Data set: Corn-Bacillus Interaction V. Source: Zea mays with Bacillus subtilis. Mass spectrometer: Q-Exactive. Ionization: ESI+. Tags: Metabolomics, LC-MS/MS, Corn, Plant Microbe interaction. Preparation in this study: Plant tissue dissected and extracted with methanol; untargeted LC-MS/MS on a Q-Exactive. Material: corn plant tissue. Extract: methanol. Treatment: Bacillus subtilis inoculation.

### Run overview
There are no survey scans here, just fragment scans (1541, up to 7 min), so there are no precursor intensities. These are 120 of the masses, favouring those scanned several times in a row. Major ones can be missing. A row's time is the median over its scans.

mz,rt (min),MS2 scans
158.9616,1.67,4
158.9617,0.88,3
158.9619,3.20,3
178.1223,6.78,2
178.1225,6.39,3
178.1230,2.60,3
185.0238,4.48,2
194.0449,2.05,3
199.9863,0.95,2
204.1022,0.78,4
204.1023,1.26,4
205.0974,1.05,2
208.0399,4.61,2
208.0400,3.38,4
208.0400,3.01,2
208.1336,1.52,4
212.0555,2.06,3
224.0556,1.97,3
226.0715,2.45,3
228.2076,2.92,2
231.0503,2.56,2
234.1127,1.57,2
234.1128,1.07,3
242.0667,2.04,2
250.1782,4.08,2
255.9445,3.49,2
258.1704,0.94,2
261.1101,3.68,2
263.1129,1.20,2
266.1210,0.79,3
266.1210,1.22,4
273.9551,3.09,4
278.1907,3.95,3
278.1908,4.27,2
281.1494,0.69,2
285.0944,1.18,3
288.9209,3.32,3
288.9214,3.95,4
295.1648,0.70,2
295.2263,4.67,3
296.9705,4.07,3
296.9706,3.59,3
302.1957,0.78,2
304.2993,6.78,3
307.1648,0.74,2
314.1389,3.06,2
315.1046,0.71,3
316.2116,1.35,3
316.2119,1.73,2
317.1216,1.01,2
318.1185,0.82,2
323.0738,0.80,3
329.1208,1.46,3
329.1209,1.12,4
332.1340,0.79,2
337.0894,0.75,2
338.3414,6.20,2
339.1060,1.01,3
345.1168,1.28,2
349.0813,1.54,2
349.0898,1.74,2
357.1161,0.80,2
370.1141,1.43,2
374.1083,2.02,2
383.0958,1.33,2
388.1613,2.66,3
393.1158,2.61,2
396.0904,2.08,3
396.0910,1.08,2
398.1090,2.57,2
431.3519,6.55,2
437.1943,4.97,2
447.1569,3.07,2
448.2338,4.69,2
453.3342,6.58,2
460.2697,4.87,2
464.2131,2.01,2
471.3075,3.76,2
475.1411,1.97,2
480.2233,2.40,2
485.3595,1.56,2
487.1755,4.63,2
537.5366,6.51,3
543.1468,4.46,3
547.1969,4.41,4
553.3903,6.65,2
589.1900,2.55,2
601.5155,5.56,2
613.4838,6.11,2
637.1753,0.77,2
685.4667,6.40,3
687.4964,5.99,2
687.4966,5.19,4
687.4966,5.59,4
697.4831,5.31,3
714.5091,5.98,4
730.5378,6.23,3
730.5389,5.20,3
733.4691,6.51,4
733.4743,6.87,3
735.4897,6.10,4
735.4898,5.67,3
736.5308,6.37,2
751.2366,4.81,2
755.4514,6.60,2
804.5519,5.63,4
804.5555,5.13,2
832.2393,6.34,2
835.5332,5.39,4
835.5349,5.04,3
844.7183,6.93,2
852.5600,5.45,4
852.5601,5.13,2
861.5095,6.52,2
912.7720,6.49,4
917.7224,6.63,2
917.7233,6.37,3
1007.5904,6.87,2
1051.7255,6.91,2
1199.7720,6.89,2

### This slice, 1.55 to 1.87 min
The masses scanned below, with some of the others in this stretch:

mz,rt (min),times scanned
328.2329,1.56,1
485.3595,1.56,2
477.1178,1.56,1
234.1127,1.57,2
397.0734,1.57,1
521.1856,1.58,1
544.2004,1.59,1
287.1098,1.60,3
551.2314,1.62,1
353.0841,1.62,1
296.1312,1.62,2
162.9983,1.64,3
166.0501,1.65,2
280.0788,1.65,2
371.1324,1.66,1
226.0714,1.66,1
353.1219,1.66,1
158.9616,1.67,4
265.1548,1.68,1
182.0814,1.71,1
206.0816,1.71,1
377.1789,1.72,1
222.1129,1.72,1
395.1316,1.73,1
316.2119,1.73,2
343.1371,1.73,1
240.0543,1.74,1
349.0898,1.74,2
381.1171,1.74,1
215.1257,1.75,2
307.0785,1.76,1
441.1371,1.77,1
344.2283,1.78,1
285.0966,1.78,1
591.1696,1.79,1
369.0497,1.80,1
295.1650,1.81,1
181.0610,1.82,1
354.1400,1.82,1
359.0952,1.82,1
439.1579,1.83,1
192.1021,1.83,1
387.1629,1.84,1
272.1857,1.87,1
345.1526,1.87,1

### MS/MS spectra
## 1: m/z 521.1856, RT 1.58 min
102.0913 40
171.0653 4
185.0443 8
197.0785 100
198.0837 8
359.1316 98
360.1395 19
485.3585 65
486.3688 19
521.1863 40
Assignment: Precursor loses C6H10O5 to 359.1316, C12H20O10 to 197.0785. Small ions: 102.0913 C5H12NO+.

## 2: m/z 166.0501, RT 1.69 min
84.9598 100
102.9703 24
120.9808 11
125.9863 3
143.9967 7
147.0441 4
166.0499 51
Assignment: Probably not a sample metabolite as such: calcium adduct ion, CaC2H12N3O3+.

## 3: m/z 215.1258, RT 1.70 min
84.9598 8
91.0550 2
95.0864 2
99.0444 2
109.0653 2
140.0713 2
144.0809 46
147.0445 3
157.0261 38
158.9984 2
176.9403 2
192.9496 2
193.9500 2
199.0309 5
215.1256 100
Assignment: Ion formula probably C9H20NaO4+. Another ion of the same compound would help confirm this.

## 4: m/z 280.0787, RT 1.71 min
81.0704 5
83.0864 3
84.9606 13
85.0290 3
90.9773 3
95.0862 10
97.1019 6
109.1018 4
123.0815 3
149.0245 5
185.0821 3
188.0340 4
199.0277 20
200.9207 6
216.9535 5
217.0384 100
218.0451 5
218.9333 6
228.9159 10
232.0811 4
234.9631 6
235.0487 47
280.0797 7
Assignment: Ion formula probably C11H15NNaO6+. A better scan would help confirm this. Much of the strong signal is not assigned to this ion.

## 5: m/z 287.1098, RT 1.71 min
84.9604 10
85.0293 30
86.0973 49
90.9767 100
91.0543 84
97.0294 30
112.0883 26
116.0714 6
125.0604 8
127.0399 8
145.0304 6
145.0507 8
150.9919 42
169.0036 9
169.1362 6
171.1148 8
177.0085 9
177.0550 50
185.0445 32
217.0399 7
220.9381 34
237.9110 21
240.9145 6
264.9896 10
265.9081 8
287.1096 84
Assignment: Small ions: 145.0507 C7H5N4+, 125.0604 C7H9O2+, 91.0543 C7H7+. Possible markers: 91.0543 (benzyl or tropylium).

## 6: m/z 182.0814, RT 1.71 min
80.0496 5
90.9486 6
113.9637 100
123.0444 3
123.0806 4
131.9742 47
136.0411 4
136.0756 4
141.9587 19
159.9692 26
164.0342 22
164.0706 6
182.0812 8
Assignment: Fragments: 164.0706 C9H10NO2+, 80.0496 C5H6N+. Ion formula probably C9H12NO3+. Much of the strong signal is not assigned to this ion.

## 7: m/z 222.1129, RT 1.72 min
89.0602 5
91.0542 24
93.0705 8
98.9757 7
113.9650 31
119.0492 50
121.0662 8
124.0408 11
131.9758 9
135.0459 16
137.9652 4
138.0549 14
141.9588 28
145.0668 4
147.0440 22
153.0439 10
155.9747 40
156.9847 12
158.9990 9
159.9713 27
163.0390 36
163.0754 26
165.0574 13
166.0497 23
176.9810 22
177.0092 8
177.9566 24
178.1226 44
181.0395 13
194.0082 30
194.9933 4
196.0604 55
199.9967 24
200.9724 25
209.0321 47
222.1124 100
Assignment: Precursor loses CO2 to 178.1226, C4H8 to 166.0497, C3H9N to 163.0390, C5H7NO3 to 93.0705. The ion is C12H16NO3+. A better scan would help confirm this. Much of the strong signal is not assigned to this ion.

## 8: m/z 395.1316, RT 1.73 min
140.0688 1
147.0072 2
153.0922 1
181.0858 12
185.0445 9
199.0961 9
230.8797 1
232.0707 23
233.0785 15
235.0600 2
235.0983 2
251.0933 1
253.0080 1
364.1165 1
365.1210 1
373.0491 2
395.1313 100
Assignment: Fragment formulas: 365.1210 C16H22NaO8+, 233.0785 C11H14NaO4+, 185.0445 C8H9O5+. [M+Na]+ of C17H24O9. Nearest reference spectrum Syringin, COc1cc(C=CCO)cc(OC)c1OC1OC(CO)C(O)C(O)C1O; the fit is partial, so an isomer is as likely. Compound class: Organic oxygen compounds > Organooxygen compounds.

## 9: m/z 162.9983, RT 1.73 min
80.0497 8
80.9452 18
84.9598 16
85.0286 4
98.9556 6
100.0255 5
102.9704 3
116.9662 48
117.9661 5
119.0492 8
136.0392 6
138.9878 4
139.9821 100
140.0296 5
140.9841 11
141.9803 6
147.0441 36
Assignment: Likely inorganic or metal-containing ion.

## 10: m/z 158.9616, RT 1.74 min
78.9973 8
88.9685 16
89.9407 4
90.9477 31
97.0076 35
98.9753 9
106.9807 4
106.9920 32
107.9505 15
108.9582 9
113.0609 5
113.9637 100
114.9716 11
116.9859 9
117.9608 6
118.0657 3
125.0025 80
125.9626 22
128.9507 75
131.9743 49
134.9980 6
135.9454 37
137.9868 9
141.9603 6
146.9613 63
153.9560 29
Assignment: Likely salt cluster ion.

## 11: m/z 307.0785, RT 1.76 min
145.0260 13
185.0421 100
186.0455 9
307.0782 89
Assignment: Fragment formulas: 185.0421 C6H10NaO5+, 145.0260 C7H6NaO2+. Ion C13H16NaO7+, likely [M+Na]+ of C13H16O7; structure open. Class: Organooxygen compounds.
Chance of each structure for C13H16O7 [M+Na]+:
- Benzoyl-beta-D-glucoside, O=C(OC1OC(CO)C(O)C(O)C1O)c1ccccc1 28%
- Helicin, O=Cc1ccccc1OC1OC(CO)C(O)C(O)C1O 21%
- Helicid, O=Cc1ccc(OC2OC(CO)C(O)C(O)C2O)cc1 4%
- other 47%

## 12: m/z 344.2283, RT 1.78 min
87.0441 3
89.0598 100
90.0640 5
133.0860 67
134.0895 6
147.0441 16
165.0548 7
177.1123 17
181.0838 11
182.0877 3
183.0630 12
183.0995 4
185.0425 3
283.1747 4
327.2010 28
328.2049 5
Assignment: Fragment formulas: 327.2010 C14H31O8+, 177.1123 C8H17O4+, 165.0548 C9H9O3+, 147.0441 C9H7O2+, 133.0860 C6H13O3+, 89.0598 C4H9O2+. heptaethylene glycol, OCCOCCOCCOCCOCCOCCOCCO; C14H30O8, [M+NH4]+. No standard was run. Class: Organooxygen compounds.
Chance of each structure for C14H30O8 [M+NH4]+:
- heptaethylene glycol, OCCOCCOCCOCCOCCOCCOCCO 94%
- other 6%

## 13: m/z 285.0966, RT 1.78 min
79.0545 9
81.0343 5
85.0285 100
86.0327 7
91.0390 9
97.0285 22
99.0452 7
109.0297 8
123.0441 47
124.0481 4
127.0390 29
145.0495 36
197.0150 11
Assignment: Elutes with scan 11, and together they fit one molecule, C13H16O7, as [M+Na]+ there and [M+H]+ here. Precursor loses C6H10O5 to 123.0441. [M+H]+ of C13H16O7; a weak lead is Benzoyl-beta-D-glucoside, O=C(OC1OC(CO)C(O)C(O)C1O)c1ccccc1 or something close to it. Class: Organooxygen compounds.

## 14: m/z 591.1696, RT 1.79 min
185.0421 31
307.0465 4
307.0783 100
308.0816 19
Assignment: Comes out with scan 13, and together they fit one molecule, C13H16O7, as [M+H]+ there and [2M+Na]+ here. So this ion is probably C26H32NaO14+.

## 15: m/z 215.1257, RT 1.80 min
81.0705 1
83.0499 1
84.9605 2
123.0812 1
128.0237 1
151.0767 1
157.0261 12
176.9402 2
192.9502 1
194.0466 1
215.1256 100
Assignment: Ion formula probably C9H20NaO4+. Another ion of the same compound would help confirm this.

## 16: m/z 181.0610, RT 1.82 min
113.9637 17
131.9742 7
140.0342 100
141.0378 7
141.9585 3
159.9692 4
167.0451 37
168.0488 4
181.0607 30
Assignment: Peaks explained: 167.0451 C7H7N2O3+, 140.0342 C6H6NO3+. The ion is C8H9N2O3+. Class: Pyridines and derivatives.

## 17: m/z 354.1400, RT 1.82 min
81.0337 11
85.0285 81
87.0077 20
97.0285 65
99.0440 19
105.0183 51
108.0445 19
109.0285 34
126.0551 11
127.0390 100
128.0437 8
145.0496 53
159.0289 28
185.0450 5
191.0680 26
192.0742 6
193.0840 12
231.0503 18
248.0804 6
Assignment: Assigned product ions: 145.0496 C6H9O4+, 127.0390 C6H7O3+, 109.0285 C6H5O2+, 105.0183 C3H5O4+, 97.0285 C5H5O2+, 85.0285 C4H5O2+. Ion C13H24NO10+, likely [M+NH4]+ of C13H20O10; structure open.

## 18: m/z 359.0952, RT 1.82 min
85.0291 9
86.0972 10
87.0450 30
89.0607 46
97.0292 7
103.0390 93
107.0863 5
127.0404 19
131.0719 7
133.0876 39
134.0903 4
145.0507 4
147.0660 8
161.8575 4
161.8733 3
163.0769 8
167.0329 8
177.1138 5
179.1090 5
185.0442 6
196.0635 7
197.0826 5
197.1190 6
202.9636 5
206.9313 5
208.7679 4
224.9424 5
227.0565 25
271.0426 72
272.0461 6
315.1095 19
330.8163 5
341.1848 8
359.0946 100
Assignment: Elutes with scan 17, and together they fit one molecule, C13H20O10, as [M+NH4]+ there and [M+Na]+ here. Without that clue: Small ions: 103.0390 C4H7O3+, 85.0291 C4H5O2+.

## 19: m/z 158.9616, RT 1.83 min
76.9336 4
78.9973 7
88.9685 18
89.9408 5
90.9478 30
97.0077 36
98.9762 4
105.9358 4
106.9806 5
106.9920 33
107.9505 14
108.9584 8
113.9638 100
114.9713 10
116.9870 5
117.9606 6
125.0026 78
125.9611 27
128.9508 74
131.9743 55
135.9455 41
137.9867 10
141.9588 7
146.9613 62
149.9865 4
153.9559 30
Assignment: Likely salt cluster ion.

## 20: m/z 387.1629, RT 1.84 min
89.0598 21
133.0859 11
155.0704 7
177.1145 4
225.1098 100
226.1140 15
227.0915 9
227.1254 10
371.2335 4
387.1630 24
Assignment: Assigned ions: 227.1254 C10H20NaO4+, 227.0915 C11H15O5+, 225.1098 C10H18NaO4+, 155.0704 C8H11O3+, 133.0859 C6H13O3+, 89.0598 C4H9O2+. Ion C16H28NaO9+, likely [M+Na]+ of C16H28O9; structure open.

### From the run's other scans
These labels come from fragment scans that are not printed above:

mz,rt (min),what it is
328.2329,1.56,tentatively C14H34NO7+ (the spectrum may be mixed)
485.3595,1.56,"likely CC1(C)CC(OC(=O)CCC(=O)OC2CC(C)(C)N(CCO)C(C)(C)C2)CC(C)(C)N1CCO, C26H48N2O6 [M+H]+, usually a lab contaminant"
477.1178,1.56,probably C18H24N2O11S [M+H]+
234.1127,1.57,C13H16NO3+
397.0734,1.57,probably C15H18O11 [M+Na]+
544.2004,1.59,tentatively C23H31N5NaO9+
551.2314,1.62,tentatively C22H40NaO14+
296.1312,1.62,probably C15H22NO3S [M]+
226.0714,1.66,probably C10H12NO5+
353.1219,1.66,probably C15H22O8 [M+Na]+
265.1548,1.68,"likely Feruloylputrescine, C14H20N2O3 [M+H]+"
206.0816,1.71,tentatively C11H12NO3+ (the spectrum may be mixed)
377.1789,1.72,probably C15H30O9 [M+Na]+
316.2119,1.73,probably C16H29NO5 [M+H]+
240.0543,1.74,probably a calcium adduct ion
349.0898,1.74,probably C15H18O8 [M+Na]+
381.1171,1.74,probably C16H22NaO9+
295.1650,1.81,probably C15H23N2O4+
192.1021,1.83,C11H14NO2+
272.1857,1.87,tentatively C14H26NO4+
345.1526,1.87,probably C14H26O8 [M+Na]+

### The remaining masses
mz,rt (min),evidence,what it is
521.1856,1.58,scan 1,unassigned
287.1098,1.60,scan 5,unassigned
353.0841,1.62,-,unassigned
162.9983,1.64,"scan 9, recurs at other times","probably an inorganic or metal-containing ion (perhaps background, or a peak's tail)"
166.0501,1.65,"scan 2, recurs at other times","probably a calcium adduct ion (perhaps background, or a peak's tail)"
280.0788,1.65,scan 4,tentatively C11H15NNaO6+ (the spectrum may be mixed)
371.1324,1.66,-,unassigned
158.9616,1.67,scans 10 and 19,probably a salt cluster ion
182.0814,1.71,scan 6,tentatively C9H12NO3+ (the spectrum may be mixed)
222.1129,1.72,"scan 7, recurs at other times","probably C12H16NO3+ (the spectrum may be mixed) (perhaps background, or a peak's tail)"
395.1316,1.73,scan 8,"tentatively Syringin or an isomer, C17H24O9 [M+Na]+"
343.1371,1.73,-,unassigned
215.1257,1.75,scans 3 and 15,tentatively C9H20NaO4+
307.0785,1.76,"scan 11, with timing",probably [M+Na]+ of the molecule that gives 285.0966 (tentatively Benzoyl-beta-D-glucoside or an isomer)
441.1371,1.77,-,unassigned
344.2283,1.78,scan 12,"heptaethylene glycol, C14H30O8 [M+NH4]+, usually a lab contaminant"
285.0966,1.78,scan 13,"tentatively Benzoyl-beta-D-glucoside or an isomer, C13H16O7 [M+H]+"
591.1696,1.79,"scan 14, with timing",probably [2M+Na]+ of the molecule that gives 285.0966 (tentatively Benzoyl-beta-D-glucoside or an isomer)
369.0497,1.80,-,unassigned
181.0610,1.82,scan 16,C8H9N2O3+
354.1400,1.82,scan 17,probably C13H20O10 [M+NH4]+
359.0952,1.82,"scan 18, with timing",probably [M+Na]+ of the molecule that gives 354.1400 (C13H20O10)
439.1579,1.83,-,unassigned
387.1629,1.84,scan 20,probably C16H28O9 [M+Na]+

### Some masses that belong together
- At 1.78 min, 3 masses probably come from one molecule, tentatively Benzoyl-beta-D-glucoside or an isomer (C13H16O7): 285.0966 [M+H]+, 307.0785 [M+Na]+ and 591.1696 [2M+Na]+.
- At 1.82 min, 2 masses probably come from one molecule, C13H20O10: 354.1400 [M+NH4]+ and 359.0952 [M+Na]+.